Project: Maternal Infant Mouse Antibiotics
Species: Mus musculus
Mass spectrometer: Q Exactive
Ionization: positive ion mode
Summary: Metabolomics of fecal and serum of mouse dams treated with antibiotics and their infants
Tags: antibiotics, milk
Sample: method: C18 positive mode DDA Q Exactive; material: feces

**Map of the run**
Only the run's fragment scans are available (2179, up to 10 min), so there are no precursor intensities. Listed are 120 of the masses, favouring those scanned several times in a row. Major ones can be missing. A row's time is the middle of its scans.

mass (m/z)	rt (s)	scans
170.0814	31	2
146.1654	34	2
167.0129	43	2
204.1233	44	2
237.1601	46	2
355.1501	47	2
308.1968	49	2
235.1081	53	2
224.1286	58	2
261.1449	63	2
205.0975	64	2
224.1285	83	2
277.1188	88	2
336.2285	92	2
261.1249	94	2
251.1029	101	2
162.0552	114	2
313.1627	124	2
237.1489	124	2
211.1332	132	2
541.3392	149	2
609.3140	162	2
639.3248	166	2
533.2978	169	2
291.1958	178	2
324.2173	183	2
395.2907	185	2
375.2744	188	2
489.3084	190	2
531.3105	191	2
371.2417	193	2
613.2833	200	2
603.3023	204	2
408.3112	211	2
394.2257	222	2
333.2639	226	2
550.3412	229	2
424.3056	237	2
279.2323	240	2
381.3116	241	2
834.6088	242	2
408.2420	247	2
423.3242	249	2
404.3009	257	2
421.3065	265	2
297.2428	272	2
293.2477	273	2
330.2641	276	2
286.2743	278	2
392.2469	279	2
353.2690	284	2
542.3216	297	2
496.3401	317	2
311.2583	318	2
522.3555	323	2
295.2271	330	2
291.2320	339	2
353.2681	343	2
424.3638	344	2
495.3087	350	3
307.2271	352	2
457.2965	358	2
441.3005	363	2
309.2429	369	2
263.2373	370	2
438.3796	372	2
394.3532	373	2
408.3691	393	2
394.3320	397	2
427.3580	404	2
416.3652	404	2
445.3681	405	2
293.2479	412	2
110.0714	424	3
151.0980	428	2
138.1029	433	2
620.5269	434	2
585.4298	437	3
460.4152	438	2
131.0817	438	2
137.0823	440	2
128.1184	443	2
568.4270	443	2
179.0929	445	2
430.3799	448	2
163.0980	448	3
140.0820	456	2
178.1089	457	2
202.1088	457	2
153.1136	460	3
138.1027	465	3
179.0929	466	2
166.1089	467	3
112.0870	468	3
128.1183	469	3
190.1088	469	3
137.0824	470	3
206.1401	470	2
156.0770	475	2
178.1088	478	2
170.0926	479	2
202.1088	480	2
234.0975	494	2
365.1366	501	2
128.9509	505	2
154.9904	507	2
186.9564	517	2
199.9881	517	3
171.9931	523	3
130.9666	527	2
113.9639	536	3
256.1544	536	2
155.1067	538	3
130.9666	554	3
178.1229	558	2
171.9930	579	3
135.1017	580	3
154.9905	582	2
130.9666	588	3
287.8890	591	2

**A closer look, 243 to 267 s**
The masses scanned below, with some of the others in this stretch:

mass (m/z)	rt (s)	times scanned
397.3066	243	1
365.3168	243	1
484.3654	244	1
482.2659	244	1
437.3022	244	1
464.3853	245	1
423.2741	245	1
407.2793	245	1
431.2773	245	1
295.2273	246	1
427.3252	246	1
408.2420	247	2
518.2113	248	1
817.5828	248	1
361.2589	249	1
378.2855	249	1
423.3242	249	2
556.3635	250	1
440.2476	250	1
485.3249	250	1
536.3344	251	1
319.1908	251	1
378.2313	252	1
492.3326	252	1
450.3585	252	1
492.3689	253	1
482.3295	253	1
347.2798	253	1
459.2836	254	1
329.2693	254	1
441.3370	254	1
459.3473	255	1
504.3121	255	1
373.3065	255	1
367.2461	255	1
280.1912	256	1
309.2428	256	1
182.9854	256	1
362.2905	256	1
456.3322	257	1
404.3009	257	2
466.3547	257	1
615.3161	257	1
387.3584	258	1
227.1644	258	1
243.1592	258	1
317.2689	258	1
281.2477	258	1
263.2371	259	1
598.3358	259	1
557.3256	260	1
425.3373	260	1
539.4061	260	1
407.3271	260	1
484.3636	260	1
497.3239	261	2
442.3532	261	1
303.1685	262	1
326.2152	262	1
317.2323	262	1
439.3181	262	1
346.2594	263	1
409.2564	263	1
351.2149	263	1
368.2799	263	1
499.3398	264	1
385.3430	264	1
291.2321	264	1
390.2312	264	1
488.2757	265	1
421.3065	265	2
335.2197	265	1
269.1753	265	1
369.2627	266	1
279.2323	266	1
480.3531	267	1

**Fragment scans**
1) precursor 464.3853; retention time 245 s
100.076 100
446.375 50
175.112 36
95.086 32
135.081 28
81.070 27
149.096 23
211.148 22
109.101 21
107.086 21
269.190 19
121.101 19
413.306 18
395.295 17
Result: Formula only (level 4): C27H49N3O3, [M+H]+.
Peak formulas, by exact mass: 446.375 C27H48N3O2+ (loss of H2O); 211.148 C16H19+; 175.112 C12H15O+; 149.096 C10H13O+; 135.081 C9H11O+; 109.101 C8H13+; 107.086 C8H11+; 100.076 C5H10NO+; 95.086 C7H11+; 81.070 C6H9+

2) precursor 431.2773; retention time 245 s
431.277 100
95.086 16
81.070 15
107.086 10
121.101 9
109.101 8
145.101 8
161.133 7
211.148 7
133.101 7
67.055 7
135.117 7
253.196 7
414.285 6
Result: Ion C24H40NaO5+, likely [M+Na]+ of C24H40O5; structure open.
Peak formulas, by exact mass: 431.277 precursor; 211.148 C16H19+; 161.133 C12H17+; 145.101 C11H13+; 135.117 C10H15+; 133.101 C10H13+; 109.101 C8H13+; 107.086 C8H11+; 95.086 C7H11+; 81.070 C6H9+; 67.055 C5H7+

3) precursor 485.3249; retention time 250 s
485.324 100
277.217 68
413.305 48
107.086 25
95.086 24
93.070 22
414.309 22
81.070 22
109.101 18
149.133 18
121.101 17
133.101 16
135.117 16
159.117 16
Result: By mass alone: 159.117 C12H15+, 149.133 C11H17+, 135.117 C10H15+, 133.101 C10H13+, 109.101 C8H13+, 107.086 C8H11+, 95.086 C7H11+, 93.070 C7H9+, 81.070 C6H9+. Formula: undetermined. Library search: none.

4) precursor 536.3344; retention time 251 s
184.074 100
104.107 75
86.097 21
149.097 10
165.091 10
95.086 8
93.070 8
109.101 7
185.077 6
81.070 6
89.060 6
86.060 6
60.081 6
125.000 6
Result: A weak lead: LPC 18:2;O, C26H50NO8P, [M+H]+.
Peak formulas, by exact mass: 184.074 C5H15NO4P+; 165.091 C10H13O2+; 149.097 C10H13O+; 125.000 C2H6O4P+; 109.101 C8H13+; 104.107 C5H14NO+; 95.086 C7H11+; 93.070 C7H9+; 89.060 C4H9O2+; 86.097 C5H12N+; 86.060 C4H8NO+; 81.070 C6H9+; 60.081 C3H10N+

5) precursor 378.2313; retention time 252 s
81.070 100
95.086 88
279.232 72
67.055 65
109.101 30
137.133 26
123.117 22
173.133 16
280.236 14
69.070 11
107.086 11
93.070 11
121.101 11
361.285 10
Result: Ion C18H36NO5S+, likely [M+NH4]+ of C18H32O5S; structure open.
Peak formulas, by exact mass: 279.232 C18H31O2+; 173.133 C13H17+; 137.133 C10H17+; 123.117 C9H15+; 109.101 C8H13+; 107.086 C8H11+; 95.086 C7H11+; 93.070 C7H9+; 81.070 C6H9+; 69.070 C5H9+; 67.055 C5H7+

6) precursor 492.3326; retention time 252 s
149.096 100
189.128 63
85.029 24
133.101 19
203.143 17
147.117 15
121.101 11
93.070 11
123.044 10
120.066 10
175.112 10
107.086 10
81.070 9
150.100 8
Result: Ion C28H46NO6+, likely [M+H]+ of C28H45NO6; structure open. Likely class: Fatty Acyls. This scan alone may not settle the call.
Peak formulas, by exact mass: 203.143 C14H19O+; 189.128 C13H17O+; 175.112 C12H15O+; 149.096 C10H13O+; 147.117 C11H15+; 133.101 C10H13+; 123.044 C7H7O2+; 120.066 C4H10NO3+; 107.086 C8H11+; 93.070 C7H9+; 85.029 C4H5O2+; 81.070 C6H9+
Chance of each structure for C28H45NO6 [M+H]+: C[N+](C)(C)CC(CC(=O)[O-])OC(=O)CCCCCC=CCCCCCCCc1cc(O)cc(O)c1 (in silico): 14%; something else: 86%

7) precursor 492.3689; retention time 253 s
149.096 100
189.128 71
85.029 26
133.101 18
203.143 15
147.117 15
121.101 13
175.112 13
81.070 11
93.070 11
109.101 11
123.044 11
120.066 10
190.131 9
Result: Best ion formula, uncertain: C29H50NO5+.
Peak formulas, by exact mass: 203.143 C14H19O+; 189.128 C13H17O+; 175.112 C12H15O+; 149.096 C10H13O+; 147.117 C11H15+; 133.101 C10H13+; 123.044 C7H7O2+; 109.101 C8H13+; 93.070 C7H9+; 85.029 C4H5O2+; 81.070 C6H9+

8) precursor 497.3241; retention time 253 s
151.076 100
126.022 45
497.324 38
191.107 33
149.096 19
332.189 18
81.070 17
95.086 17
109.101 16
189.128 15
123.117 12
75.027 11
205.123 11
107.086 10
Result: Best ion formula, uncertain: C29H46NaO5+. This ion alone may not settle the call.
Peak formulas, by exact mass: 497.324 precursor; 205.123 C13H17O2+; 191.107 C12H15O2+; 189.128 C13H17O+; 151.076 C9H11O2+; 149.096 C10H13O+; 123.117 C9H15+; 109.101 C8H13+; 107.086 C8H11+; 95.086 C7H11+; 81.070 C6H9+

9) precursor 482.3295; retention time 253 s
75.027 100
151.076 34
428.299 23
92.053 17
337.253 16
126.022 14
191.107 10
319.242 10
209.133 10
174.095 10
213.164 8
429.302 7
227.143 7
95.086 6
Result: [M+H]+ of C27H47NO4S; a weak lead is CSCCNC(=O)CCC(C)C1CCC2C3C(O)CC4CC(O)CCC4(C)C3CC(O)C12C or something close to it. Likely class: Steroids and steroid derivatives.
Peak formulas, by exact mass: 428.299 C27H42NOS+ (loss of 3 H2O); 337.253 C24H33O+; 319.242 C24H31+; 227.143 C16H19O+; 213.164 C16H21+; 209.133 C16H17+; 191.107 C12H15O2+; 174.095 C8H16NOS+; 151.076 C9H11O2+; 126.022 C2H8NO3S+; 95.086 C7H11+; 92.053 C3H10NS+; 75.027 C3H7S+
Chance of each structure for C27H47NO4S [M+H]+: CSCCNC(=O)CCC(C)C1CCC2C3C(O)CC4CC(O)CCC4(C)C3CC(O)C12C: 40%; CSCCNC(=O)CCC(C)C1CCC2C3C(O)C(O)C4CC(O)CCC4(C)C3CCC12C: 13%; something else: 47%

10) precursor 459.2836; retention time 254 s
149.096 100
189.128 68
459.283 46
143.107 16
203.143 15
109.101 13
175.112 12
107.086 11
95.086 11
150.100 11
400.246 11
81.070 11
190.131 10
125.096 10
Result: By mass alone: 149.096 C10H13O+, 143.107 C8H15O2+, 125.096 C8H13O+, 109.101 C8H13+, 107.086 C8H11+, 95.086 C7H11+, 81.070 C6H9+. Candidate ion formulas, none certain: C24H40N2NaO5+, score 0.10. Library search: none.

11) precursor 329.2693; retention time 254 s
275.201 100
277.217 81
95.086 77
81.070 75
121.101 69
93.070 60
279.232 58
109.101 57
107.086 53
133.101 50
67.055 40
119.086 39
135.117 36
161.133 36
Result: Ion C19H37O4+, likely [M+H]+ of C19H36O4; structure open.
Peak formulas, by exact mass: 279.232 C18H31O2+; 277.217 C18H29O2+; 161.133 C12H17+; 135.117 C10H15+; 133.101 C10H13+; 119.086 C9H11+; 109.101 C8H13+; 107.086 C8H11+; 95.086 C7H11+; 93.070 C7H9+; 81.070 C6H9+; 67.055 C5H7+

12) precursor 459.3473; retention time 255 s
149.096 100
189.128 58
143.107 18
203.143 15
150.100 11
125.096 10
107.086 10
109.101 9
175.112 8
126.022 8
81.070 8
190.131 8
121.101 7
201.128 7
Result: Best ion formula, uncertain: C29H47O4+.
Peak formulas, by exact mass: 203.143 C14H19O+; 201.128 C14H17O+; 189.128 C13H17O+; 175.112 C12H15O+; 149.096 C10H13O+; 143.107 C8H15O2+; 125.096 C8H13O+; 109.101 C8H13+; 107.086 C8H11+; 81.070 C6H9+

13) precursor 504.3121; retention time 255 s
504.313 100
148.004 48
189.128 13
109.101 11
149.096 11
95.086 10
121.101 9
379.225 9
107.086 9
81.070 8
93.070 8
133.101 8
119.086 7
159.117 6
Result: Comes out with scan 9, and together they fit one molecule, C27H47NO4S, as [M+H]+ there and [M+Na]+ here. [M+Na]+ of C27H47NO4S; a weak lead is CSCCNC(=O)CCC(C)C1CCC2C3C(O)CC4CC(O)CCC4(C)C3CC(O)C12C or something close to it. Likely class: Steroids and steroid derivatives. This ion alone may not settle the call.
Peak formulas, by exact mass: 504.313 precursor; 189.128 C13H17O+; 159.117 C12H15+; 149.096 C10H13O+; 133.101 C10H13+; 119.086 C9H11+; 109.101 C8H13+; 107.086 C8H11+; 95.086 C7H11+; 93.070 C7H9+; 81.070 C6H9+

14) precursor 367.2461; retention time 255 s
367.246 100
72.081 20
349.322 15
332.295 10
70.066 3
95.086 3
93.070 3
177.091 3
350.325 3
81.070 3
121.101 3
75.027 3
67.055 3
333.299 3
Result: By mass alone: 95.086 C7H11+, 93.070 C7H9+, 81.070 C6H9+, 72.081 C4H10N+, 70.066 C4H8N+, 67.055 C5H7+. Commonly read as 70.066 (proline immonium), though other structures fit. Formula: undetermined. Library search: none.

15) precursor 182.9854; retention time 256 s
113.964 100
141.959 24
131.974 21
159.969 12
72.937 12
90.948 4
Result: Reads as inorganic or metal-containing ion.

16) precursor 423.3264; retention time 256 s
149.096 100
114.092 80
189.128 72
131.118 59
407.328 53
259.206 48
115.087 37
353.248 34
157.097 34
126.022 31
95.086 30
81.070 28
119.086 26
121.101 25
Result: By mass alone: 157.097 C7H13N2O2+, 149.096 C10H13O+, 131.118 C6H15N2O+, 119.086 C9H11+, 115.087 C5H11N2O+, 114.092 C6H12NO+, 95.086 C7H11+, 81.070 C6H9+. Formula: undetermined. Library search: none.

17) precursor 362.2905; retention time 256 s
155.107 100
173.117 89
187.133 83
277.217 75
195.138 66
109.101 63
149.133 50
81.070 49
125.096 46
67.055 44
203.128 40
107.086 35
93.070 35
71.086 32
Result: Ion C19H40NO5+, likely [M+NH4]+ of C19H36O5; structure open. Likely class: Fatty Acyls.
Peak formulas, by exact mass: 277.217 C18H29O2+; 203.128 C10H19O4+; 195.138 C12H19O2+; 187.133 C10H19O3+; 173.117 C9H17O3+; 155.107 C9H15O2+; 149.133 C11H17+; 125.096 C8H13O+; 109.101 C8H13+; 107.086 C8H11+; 93.070 C7H9+; 81.070 C6H9+; 71.086 C5H11+; 67.055 C5H7+

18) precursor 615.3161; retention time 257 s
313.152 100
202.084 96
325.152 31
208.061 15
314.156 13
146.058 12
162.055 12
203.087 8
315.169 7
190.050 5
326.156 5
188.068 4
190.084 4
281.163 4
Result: [M+Na]+ of C33H44N4O6, probably Urobilinogen, CCC1=C(C)C(Cc2[nH]c(Cc3[nH]c(CC4NC(=O)C(C)=C4CC)c(C)c3CCC(=O)O)c(CCC(=O)O)c2C)NC1=O. Likely class: Tetrapyrroles and derivatives.
Peak formulas, by exact mass: 325.152 C17H22N2NaO3+; 315.169 C16H24N2NaO3+; 313.152 C16H22N2NaO3+; 281.163 C16H22N2NaO+; 208.061 C10H10NO4+; 202.084 C10H13NNaO2+; 190.084 C9H13NNaO2+; 190.050 C10H8NO3+; 188.068 C9H11NNaO2+; 162.055 C9H8NO2+; 146.058 C7H9NNaO+
Chance of each structure for C33H44N4O6 [M+Na]+: Urobilinogen, CCC1=C(C)C(Cc2[nH]c(Cc3[nH]c(CC4NC(=O)C(C)=C4CC)c(C)c3CCC(=O)O)c(CCC(=O)O)c2C)NC1=O: 72%; CCC1=C(C)C(Cc2[nH]c(Cc3[nH]c(CC4NC(=O)C(CC)=C4C)c(C)c3CCC(=O)O)c(CCC(=O)O)c2C)NC1=O: 8%; something else: 20%

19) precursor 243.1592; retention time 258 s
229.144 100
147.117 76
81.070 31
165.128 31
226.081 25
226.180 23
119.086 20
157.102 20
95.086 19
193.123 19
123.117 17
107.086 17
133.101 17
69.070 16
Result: A weak lead: FA 12:2;O2 methyl ester, C13H22O4, [M+H]+.
Peak formulas, by exact mass: 229.144 C12H21O4+ (loss of CH2); 193.123 C12H17O2+; 165.128 C11H17O+ (loss of C2H6O3); 157.102 C12H13+; 147.117 C11H15+; 133.101 C10H13+; 123.117 C9H15+; 119.086 C9H11+; 107.086 C8H11+; 95.086 C7H11+; 81.070 C6H9+; 69.070 C5H9+

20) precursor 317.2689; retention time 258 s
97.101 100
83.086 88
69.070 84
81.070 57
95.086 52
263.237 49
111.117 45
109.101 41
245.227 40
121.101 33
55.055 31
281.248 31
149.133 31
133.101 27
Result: [M+H]+ of C18H36O4; probably 9,10-Dihydroxystearic acid, CCCCCCCCC(O)C(O)CCCCCCCC(=O)O or a near isomer. Likely class: Fatty Acyls.
Peak formulas, by exact mass: 281.248 C18H33O2+ (loss of 2 H2O); 263.237 C18H31O+ (loss of 3 H2O); 245.227 C18H29+; 149.133 C11H17+; 133.101 C10H13+; 111.117 C8H15+; 109.101 C8H13+; 97.101 C7H13+; 95.086 C7H11+; 83.086 C6H11+; 81.070 C6H9+; 69.070 C5H9+; 55.055 C4H7+

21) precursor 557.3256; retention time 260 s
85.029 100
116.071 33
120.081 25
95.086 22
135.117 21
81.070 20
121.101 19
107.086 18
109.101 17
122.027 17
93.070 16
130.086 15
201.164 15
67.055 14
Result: By mass alone: 135.117 C10H15+, 130.086 C6H12NO2+, 120.081 C8H10N+, 116.071 C5H10NO2+, 109.101 C8H13+, 107.086 C8H11+, 95.086 C7H11+, 93.070 C7H9+, 85.029 C4H5O2+, 81.070 C6H9+, 67.055 C5H7+. Commonly read as 120.081 (phenylalanine immonium), though other structures fit. Candidate ion formulas, none certain: C28H49N2O7S+, score 0.22. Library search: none.

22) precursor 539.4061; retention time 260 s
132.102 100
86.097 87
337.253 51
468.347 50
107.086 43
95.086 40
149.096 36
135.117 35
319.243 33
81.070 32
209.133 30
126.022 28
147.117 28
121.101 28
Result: Ion C30H55N2O6+, likely [M+NH4]+ of C30H51NO6; structure open. Likely class: Steroids and steroid derivatives.
Peak formulas, by exact mass: 468.347 C30H46NO3+; 209.133 C16H17+; 149.096 C10H13O+; 147.117 C11H15+; 135.117 C10H15+; 132.102 C6H14NO2+; 107.086 C8H11+; 95.086 C7H11+; 86.097 C5H12N+; 81.070 C6H9+

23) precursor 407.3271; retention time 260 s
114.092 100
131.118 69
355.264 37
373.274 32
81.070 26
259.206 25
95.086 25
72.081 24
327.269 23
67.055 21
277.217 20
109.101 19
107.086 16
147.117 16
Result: The ion is C24H43N2O3+.
Peak formulas, by exact mass: 327.269 C23H35O+; 277.217 C18H29O2+; 259.206 C18H27O+; 147.117 C11H15+; 131.118 C6H15N2O+; 114.092 C6H12NO+; 109.101 C8H13+; 107.086 C8H11+; 95.086 C7H11+; 81.070 C6H9+; 72.081 C4H10N+; 67.055 C5H7+

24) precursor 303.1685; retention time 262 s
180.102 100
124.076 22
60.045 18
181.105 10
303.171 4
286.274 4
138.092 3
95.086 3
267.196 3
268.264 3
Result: By mass alone: 124.076 C7H10NO+, 60.045 C2H6NO+. Formula: undetermined. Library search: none.

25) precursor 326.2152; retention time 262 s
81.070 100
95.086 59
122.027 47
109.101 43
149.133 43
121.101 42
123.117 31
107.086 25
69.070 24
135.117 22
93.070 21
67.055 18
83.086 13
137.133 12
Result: [M+H]+ of C18H31NO2S; best candidate, uncertain: S-farnesylcysteine, CC(C)=CCCC(C)=CCCC(C)=CCSCC(N)C(=O)O. Likely class: Prenol lipids.
Peak formulas, by exact mass: 149.133 C11H17+; 137.133 C10H17+; 135.117 C10H15+; 123.117 C9H15+; 122.027 C3H8NO2S+; 109.101 C8H13+; 107.086 C8H11+; 95.086 C7H11+; 93.070 C7H9+; 83.086 C6H11+; 81.070 C6H9+; 69.070 C5H9+; 67.055 C5H7+
Chance of each structure for C18H31NO2S [M+H]+: S-farnesylcysteine, CC(C)=CCCC(C)=CCCC(C)=CCSCC(N)C(=O)O: 69%; CC(C)=CCCC(C)=CCCC(C)=CCNC(CS)C(=O)O: 8%; something else: 23%

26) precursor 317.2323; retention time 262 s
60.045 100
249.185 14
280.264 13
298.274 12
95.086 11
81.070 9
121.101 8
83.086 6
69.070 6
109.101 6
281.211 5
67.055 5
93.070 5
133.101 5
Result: Ion C17H33O5+, likely [M+H]+ of C17H32O5; structure open. Some main peaks are unassigned, so the spectrum may be mixed.

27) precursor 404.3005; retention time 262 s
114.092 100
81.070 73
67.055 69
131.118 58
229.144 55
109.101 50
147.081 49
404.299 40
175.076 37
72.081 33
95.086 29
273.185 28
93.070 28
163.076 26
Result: The ion is C21H42NO6+. This scan alone may not settle the call.
Peak formulas, by exact mass: 404.299 precursor; 273.185 C18H25O2+; 229.144 C12H21O4+; 175.076 C11H11O2+; 163.076 C10H11O2+; 147.081 C10H11O+; 109.101 C8H13+; 95.086 C7H11+; 93.070 C7H9+; 81.070 C6H9+; 67.055 C5H7+

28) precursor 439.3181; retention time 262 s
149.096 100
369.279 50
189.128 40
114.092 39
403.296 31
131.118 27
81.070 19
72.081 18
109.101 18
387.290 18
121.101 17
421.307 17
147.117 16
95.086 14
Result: Neutral losses: H2O to 421.307, 2 H2O to 403.296. By mass alone: 149.096 C10H13O+, 147.117 C11H15+, 131.118 C6H15N2O+, 114.092 C6H12NO+, 109.101 C8H13+, 95.086 C7H11+, 81.070 C6H9+, 72.081 C4H10N+. Candidate ion formulas, none certain: C25H39N6O+, score 0.08. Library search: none.

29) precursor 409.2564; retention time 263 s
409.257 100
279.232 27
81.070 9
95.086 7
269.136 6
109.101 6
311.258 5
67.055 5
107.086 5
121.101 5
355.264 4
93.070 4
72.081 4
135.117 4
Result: Ion C21H38NaO6+, likely [M+Na]+ of C21H38O6; structure open. This ion alone may not settle the call.
Peak formulas, by exact mass: 409.257 precursor; 311.258 C19H35O3+ (loss of C2H3NaO3); 279.232 C18H31O2+; 269.136 C12H22NaO5+; 135.117 C10H15+; 109.101 C8H13+; 107.086 C8H11+; 95.086 C7H11+; 93.070 C7H9+; 81.070 C6H9+; 67.055 C5H7+

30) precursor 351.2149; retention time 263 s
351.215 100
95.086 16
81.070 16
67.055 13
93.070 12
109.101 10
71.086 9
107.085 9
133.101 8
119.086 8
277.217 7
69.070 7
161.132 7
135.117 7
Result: The ion is C18H32NaO5+. This ion alone may not settle the call.
Peak formulas, by exact mass: 351.215 precursor; 277.217 C18H29O2+; 161.132 C12H17+; 135.117 C10H15+; 133.101 C10H13+; 119.086 C9H11+; 109.101 C8H13+; 107.085 C8H11+; 95.086 C7H11+; 93.070 C7H9+; 81.070 C6H9+; 71.086 C5H11+; 69.070 C5H9+; 67.055 C5H7+

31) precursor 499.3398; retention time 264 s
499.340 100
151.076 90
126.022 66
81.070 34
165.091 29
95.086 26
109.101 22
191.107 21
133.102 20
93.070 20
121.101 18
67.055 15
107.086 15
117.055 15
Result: Ion C29H48NaO5+, likely [M+Na]+ of C29H48O5; structure open. This scan alone may not settle the call.
Peak formulas, by exact mass: 499.340 precursor; 191.107 C12H15O2+; 165.091 C10H13O2+; 151.076 C9H11O2+; 133.102 C10H13+; 117.055 C5H9O3+; 109.101 C8H13+; 107.086 C8H11+; 95.086 C7H11+; 93.070 C7H9+; 81.070 C6H9+; 67.055 C5H7+
Chance of each structure for C29H48O5 [M+Na]+: CC1=C(C)C(=O)C(CCC(C)(O)CCCC(C)CCCC(C)CCCC(C)C(=O)O)=C(C)C1=O: 12%; Cc1c(C)c2c(c(C)c1O)CCC(C)(CCCC(C)CCCC(C)(O)CCCC(C)C(=O)O)O2 (in silico): 7%; something else: 81%

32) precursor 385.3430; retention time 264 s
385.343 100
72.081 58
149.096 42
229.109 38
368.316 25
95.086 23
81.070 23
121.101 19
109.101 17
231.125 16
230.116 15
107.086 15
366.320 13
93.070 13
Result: Best ion formula, uncertain: C22H45N2O3+.
Peak formulas, by exact mass: 385.343 precursor; 368.316 C22H42NO3+ (loss of NH3); 149.096 C10H13O+; 109.101 C8H13+; 107.086 C8H11+; 95.086 C7H11+; 93.070 C7H9+; 81.070 C6H9+; 72.081 C4H10N+

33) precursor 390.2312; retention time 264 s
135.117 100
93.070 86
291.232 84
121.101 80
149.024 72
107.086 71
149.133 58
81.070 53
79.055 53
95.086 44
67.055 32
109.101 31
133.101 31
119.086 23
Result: Best ion formula, uncertain: C19H36NO5S+. This ion alone may not settle the call.
Peak formulas, by exact mass: 291.232 C19H31O2+; 149.133 C11H17+; 149.024 C8H5O3+; 135.117 C10H15+; 133.101 C10H13+; 119.086 C9H11+; 109.101 C8H13+; 107.086 C8H11+; 95.086 C7H11+; 93.070 C7H9+; 81.070 C6H9+; 79.055 C6H7+; 67.055 C5H7+

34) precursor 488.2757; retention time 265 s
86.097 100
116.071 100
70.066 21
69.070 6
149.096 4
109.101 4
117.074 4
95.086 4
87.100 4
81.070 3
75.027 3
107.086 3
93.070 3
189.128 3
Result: Best ion formula, uncertain: C26H38N3O6+. Likely class: Carboxylic acids and derivatives. This scan alone may not settle the call.
Peak formulas, by exact mass: 149.096 C10H13O+; 116.071 C5H10NO2+; 86.097 C5H12N+; 70.066 C4H8N+; 69.070 C5H9+

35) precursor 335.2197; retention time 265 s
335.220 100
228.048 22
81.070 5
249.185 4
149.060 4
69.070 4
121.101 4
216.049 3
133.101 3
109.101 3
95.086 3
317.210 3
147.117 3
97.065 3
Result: Best ion formula, uncertain: C18H32NaO4+. This scan alone may not settle the call.
Peak formulas, by exact mass: 335.220 precursor; 317.210 C18H30NaO3+ (loss of H2O); 249.185 C16H25O2+; 149.060 C9H9O2+; 147.117 C11H15+; 133.101 C10H13+; 109.101 C8H13+; 97.065 C6H9O+; 95.086 C7H11+; 81.070 C6H9+; 69.070 C5H9+

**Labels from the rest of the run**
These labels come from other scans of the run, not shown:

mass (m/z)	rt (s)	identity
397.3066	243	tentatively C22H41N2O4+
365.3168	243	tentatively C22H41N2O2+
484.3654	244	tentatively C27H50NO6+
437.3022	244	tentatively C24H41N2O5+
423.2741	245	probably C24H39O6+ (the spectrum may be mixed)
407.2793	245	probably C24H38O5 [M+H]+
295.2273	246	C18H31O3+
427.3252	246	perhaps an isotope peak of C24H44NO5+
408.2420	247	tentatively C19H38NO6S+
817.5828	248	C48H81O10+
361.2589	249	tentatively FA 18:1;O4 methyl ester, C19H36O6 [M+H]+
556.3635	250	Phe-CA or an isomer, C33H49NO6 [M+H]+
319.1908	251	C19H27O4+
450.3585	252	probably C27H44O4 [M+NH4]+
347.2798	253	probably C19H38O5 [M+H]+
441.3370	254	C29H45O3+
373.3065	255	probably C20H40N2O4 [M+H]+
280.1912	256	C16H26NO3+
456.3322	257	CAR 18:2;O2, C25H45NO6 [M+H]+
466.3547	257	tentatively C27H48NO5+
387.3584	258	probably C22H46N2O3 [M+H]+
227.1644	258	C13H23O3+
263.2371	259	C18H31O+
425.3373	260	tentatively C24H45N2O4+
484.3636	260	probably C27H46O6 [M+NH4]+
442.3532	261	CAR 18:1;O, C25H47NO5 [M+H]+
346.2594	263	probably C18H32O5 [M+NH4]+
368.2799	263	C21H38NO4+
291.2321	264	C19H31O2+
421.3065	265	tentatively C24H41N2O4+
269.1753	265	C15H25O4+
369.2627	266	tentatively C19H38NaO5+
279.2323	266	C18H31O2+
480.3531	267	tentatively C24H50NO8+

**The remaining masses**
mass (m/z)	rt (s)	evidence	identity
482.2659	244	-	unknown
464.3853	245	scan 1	probably C27H49N3O3 [M+H]+
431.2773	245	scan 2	probably C24H40O5 [M+Na]+
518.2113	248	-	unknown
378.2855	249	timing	probably [M+NH4]+ of the molecule that gives 361.2589 (tentatively FA 18:1;O4 methyl ester)
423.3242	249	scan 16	unknown
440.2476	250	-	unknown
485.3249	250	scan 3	unknown
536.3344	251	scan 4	tentatively LPC 18:2;O, C26H50NO8P [M+H]+
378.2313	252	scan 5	probably C18H32O5S [M+NH4]+
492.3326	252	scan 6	probably C28H45NO6 [M+H]+
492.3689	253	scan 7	tentatively C29H50NO5+
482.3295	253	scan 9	tentatively CSCCNC(=O)CCC(C)C1CCC2C3C(O)CC4CC(O)CCC4(C)C3CC(O)C12C or an isomer, C27H47NO4S [M+H]+
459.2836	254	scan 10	unknown
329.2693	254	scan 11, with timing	probably [M+H-H2O]+ of the molecule that gives 347.2798 (C19H38O5)
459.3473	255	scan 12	tentatively C29H47O4+
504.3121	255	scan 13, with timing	probably [M+Na]+ of the molecule that gives 482.3295 (C27H47NO4S)
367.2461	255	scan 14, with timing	probably [M+Na]+ of the molecule that gives 362.2905 (C19H36O5)
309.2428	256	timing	probably [M+H-2H2O]+ of the molecule that gives 362.2905 (C19H36O5)
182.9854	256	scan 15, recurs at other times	probably an inorganic or metal-containing ion (perhaps background, or a peak's tail)
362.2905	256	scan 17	probably C19H36O5 [M+NH4]+
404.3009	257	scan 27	probably C21H42NO6+
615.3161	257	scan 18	likely Urobilinogen, C33H44N4O6 [M+Na]+
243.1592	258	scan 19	tentatively FA 12:2;O2 methyl ester, C13H22O4 [M+H]+
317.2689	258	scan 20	likely 9,10-Dihydroxystearic acid or an isomer, C18H36O4 [M+H]+
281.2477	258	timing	probably [M+H-2H2O]+ of the molecule that gives 317.2689 (likely 9,10-Dihydroxystearic acid or an isomer)
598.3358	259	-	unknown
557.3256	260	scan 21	unknown
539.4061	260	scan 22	probably C30H51NO6 [M+NH4]+
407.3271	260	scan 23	C24H43N2O3+
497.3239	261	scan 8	tentatively C29H46NaO5+
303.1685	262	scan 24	unknown
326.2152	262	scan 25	tentatively S-farnesylcysteine, C18H31NO2S [M+H]+
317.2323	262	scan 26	probably C17H32O5 [M+H]+ (the spectrum may be mixed)
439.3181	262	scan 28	unknown
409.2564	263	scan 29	probably C21H38O6 [M+Na]+
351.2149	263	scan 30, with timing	probably [M+Na]+ of the molecule that gives 346.2594 (C18H32O5)
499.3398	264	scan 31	probably C29H48O5 [M+Na]+
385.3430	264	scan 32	tentatively C22H45N2O3+
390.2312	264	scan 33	tentatively C19H36NO5S+
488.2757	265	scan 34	tentatively C26H38N3O6+
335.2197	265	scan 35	tentatively C18H32NaO4+

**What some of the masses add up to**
- At 249 s, 2 masses probably come from one molecule, tentatively FA 18:1;O4 methyl ester (C19H36O6): 361.2589 [M+H]+ and 378.2855 [M+NH4]+.
- At 253 s, 2 masses probably come from one molecule, tentatively CSCCNC(=O)CCC(C)C1CCC2C3C(O)CC4CC(O)CCC4(C)C3CC(O)C12C or an isomer (C27H47NO4S): 482.3295 [M+H]+ and 504.3121 [M+Na]+.
- At 253 s, 2 masses probably come from one molecule, C19H38O5: 347.2798 [M+H]+ and 329.2693 [M+H-H2O]+.
- At 256 s, 3 masses probably come from one molecule, C19H36O5: 362.2905 [M+NH4]+, 367.2461 [M+Na]+ and 309.2428 [M+H-2H2O]+.
- At 258 s, 2 masses probably come from one molecule, likely 9,10-Dihydroxystearic acid or an isomer (C18H36O4): 317.2689 [M+H]+ and 281.2477 [M+H-2H2O]+.
- At 263 s, 2 masses probably come from one molecule, C18H32O5: 346.2594 [M+NH4]+ and 351.2149 [M+Na]+.